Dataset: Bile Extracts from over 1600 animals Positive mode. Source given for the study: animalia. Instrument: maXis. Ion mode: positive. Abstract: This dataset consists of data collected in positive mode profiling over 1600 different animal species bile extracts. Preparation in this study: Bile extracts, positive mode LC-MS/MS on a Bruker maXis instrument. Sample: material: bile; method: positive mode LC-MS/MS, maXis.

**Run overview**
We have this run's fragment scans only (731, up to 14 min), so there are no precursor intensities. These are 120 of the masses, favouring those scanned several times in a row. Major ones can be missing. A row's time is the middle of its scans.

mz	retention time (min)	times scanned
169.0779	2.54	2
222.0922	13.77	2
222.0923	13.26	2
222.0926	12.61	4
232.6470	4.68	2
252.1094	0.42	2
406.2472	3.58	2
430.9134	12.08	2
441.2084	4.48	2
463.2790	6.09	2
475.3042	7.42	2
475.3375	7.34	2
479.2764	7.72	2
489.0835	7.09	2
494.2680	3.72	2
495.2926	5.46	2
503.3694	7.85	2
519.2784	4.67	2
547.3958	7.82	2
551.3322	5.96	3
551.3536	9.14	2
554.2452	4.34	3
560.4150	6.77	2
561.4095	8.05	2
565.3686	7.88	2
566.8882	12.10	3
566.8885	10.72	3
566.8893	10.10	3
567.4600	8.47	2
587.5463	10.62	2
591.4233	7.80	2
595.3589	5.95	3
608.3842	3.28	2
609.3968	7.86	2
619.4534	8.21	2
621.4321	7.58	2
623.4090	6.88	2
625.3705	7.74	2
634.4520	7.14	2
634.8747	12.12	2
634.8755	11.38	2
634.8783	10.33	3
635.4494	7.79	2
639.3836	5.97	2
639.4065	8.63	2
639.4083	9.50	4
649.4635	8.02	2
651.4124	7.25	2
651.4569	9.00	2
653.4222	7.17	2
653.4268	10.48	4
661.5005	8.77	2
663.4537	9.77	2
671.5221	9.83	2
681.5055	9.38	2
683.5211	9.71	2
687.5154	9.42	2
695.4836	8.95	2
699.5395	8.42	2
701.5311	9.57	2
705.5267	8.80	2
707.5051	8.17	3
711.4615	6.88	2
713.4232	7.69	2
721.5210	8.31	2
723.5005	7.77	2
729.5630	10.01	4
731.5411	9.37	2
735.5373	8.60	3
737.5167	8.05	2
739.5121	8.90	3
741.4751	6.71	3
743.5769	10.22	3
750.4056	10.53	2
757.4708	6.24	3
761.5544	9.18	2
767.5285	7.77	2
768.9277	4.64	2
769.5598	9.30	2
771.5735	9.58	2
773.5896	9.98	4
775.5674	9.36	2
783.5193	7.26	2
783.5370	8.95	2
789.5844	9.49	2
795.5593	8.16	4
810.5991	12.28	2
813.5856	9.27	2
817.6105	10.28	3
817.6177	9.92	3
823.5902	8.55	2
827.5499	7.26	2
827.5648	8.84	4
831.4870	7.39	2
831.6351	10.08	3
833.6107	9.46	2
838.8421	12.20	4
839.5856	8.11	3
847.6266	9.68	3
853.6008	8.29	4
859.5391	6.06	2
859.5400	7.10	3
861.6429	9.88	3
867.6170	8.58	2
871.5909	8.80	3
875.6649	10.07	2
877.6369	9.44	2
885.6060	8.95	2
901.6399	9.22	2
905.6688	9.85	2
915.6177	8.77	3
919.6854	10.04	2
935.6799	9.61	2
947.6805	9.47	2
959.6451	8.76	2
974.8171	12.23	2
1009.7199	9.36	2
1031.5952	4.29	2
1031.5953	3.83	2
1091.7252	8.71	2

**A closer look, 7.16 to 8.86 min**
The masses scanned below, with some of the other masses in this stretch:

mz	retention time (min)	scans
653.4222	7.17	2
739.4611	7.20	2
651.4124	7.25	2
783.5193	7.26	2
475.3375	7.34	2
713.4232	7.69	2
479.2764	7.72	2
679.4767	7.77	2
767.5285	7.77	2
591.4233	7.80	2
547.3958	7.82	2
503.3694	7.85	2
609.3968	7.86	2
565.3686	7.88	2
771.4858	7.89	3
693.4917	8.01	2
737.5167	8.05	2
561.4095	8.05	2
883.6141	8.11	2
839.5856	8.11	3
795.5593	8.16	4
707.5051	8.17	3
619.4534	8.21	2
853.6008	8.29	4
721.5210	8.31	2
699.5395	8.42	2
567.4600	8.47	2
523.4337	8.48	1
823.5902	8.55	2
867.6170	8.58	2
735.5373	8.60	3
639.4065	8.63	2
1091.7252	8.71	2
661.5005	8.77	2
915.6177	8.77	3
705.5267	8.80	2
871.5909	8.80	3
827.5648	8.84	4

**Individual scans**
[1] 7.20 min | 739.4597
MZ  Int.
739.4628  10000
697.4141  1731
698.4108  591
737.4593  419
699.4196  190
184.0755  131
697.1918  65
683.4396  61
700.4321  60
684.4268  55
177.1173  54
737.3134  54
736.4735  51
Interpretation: Ion formula probably C39H73KO8P+. Another ion of the same compound would help confirm this.

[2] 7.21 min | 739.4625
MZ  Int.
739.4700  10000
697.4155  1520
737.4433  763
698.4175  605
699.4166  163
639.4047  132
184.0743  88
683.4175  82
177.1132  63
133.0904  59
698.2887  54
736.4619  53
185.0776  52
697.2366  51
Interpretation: Ion formula probably C39H73KO8P+. Another ion of the same compound would help confirm this.

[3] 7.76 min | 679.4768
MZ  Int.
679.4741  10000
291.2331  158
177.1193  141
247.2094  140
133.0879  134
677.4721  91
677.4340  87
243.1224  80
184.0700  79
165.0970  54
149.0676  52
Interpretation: Ion formula probably C38H68N2O6P+. A better scan would help confirm this.

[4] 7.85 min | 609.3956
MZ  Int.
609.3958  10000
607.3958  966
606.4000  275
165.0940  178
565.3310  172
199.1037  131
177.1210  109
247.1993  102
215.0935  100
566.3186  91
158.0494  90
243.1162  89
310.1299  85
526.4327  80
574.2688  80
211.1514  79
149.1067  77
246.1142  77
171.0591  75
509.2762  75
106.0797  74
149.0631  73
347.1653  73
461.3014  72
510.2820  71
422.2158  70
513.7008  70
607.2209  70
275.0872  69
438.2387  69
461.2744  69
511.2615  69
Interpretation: Ion formula probably C30H59NO9P+. What was isolated is the M+1 isotope of that ion.

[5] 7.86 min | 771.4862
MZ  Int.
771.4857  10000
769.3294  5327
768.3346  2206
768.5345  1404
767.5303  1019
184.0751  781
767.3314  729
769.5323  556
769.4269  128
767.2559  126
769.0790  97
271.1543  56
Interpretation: Ion formula probably C40H72N2O10P+. A better scan would help confirm this.

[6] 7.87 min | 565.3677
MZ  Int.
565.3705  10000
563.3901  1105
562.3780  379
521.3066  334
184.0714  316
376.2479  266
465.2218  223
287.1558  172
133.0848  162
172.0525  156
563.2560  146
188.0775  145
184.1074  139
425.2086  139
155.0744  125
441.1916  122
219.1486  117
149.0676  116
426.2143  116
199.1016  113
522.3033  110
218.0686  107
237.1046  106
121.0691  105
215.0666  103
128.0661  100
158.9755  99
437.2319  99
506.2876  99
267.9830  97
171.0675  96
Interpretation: Ion formula probably C34H54KO4+. Another ion of the same compound would help confirm this.

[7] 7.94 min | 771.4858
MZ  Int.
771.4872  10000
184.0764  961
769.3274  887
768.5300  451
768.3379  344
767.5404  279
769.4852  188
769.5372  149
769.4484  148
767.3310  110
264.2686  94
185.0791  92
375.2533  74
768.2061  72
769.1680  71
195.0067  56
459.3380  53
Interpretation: Ion formula probably C40H72N2O10P+. A better scan would help confirm this.

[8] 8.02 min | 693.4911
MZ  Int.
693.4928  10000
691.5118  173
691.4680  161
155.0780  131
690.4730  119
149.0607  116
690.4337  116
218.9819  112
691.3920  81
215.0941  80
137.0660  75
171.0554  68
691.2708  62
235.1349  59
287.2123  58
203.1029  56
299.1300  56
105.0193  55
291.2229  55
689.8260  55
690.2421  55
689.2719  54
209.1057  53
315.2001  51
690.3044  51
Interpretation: Composition C38H70NaO9+; not identified further. Another ion of the same compound would help confirm this.

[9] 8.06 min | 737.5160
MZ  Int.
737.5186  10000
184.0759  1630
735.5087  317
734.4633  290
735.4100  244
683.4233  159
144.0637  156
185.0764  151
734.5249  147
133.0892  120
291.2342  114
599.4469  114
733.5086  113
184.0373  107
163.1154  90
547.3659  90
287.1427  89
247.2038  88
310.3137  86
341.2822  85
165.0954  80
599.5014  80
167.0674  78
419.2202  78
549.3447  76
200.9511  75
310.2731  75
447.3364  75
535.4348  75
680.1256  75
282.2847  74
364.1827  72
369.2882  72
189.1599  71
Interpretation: Ion formula probably C41H74N2O7P+. A better scan would help confirm this.

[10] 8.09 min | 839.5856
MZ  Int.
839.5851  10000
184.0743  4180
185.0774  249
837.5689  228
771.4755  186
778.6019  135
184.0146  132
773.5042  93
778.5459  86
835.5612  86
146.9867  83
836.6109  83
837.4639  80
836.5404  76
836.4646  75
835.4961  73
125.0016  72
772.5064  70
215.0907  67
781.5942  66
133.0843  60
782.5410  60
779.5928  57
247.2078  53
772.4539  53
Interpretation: Tentatively the lipid PC 38:6;O (C46H80NO9P, [M+NH4]+).

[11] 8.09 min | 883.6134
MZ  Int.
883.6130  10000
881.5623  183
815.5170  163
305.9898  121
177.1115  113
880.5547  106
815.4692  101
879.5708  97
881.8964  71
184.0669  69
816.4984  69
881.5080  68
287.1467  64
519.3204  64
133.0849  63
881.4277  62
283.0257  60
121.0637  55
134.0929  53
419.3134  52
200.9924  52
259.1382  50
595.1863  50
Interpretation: Ion formula probably C48H88N2O10P+. Another ion of the same compound would help confirm this.

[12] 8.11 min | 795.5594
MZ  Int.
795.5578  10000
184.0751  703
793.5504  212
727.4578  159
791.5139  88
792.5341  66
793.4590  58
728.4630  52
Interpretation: Ion formula probably C44H80N2O8P+.

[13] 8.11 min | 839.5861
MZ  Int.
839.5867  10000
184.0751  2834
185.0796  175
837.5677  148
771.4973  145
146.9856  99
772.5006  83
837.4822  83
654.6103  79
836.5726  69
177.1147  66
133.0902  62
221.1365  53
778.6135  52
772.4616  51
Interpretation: Tentatively the lipid PC 38:6;O (C46H80NO9P, [M+NH4]+).

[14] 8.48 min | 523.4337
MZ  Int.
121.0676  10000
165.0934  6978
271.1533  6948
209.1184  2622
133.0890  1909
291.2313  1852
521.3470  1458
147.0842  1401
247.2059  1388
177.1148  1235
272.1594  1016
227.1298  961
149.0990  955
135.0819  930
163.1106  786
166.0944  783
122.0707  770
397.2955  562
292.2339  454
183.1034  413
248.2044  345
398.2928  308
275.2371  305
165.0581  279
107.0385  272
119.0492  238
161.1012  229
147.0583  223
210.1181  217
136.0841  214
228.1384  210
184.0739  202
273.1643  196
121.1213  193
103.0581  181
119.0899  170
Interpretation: Fragments: 397.2955 C23H41O5+, 291.2313 C19H31O2+, 271.1533 C14H23O5+, 247.2059 C17H27O+, 209.1184 C12H17O3+, 163.1106 C11H15O+. Ion formula probably C32H59O5+. Much of the strong signal is not assigned to this ion.

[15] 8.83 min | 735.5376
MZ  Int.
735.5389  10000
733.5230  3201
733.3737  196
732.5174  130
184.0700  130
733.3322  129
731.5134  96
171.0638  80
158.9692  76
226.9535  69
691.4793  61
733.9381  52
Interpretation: Ion formula probably C39H77NO9P+. What was isolated is the M+1 isotope of that ion.

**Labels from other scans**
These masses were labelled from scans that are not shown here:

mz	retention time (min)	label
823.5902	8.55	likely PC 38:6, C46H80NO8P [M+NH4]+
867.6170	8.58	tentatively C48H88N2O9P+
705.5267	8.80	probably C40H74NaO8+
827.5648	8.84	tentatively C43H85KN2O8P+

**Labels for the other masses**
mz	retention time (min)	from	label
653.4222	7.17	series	probably a PEG-type polymer or detergent, one of a series 44.026 Da apart in neutral mass
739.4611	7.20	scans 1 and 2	tentatively C39H73KO8P+, in a PEG-type series, so probably a contaminant
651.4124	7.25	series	probably a PEG-type polymer or detergent, one of a series 44.026 Da apart in neutral mass
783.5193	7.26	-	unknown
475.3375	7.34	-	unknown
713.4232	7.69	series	probably a PEG-type polymer or detergent, one of a series 44.026 Da apart in neutral mass
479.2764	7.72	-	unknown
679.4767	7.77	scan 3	tentatively C38H68N2O6P+
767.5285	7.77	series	probably a PEG-type polymer or detergent, one of a series 44.026 Da apart in neutral mass
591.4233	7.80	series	probably a PEG-type polymer or detergent, one of a series 44.026 Da apart in neutral mass
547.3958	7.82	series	probably a PEG-type polymer or detergent, one of a series 44.026 Da apart in neutral mass
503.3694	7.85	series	probably a PEG-type polymer or detergent, one of a series 44.026 Da apart in neutral mass
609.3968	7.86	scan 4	perhaps an isotope peak of C30H59NO9P+
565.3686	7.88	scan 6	tentatively C34H54KO4+
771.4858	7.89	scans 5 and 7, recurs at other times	tentatively C40H72N2O10P+ (perhaps background, or a peak's tail)
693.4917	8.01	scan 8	probably C38H70NaO9+
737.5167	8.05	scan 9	tentatively C41H74N2O7P+
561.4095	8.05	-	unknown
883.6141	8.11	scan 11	tentatively C48H88N2O10P+
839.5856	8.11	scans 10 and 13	tentatively PC 38:6;O, C46H80NO9P [M+NH4]+
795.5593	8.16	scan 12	tentatively C44H80N2O8P+
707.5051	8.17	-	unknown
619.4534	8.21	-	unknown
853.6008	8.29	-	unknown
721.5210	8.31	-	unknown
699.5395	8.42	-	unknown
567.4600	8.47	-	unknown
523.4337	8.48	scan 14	tentatively C32H59O5+ (the spectrum may be mixed)
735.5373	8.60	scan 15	perhaps an isotope peak of C39H77NO9P+
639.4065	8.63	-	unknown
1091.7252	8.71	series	probably a PEG-type polymer or detergent, one of a series 44.026 Da apart in neutral mass
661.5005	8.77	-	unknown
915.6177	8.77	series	probably a PEG-type polymer or detergent, one of a series 44.026 Da apart in neutral mass
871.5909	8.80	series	probably a PEG-type polymer or detergent, one of a series 44.026 Da apart in neutral mass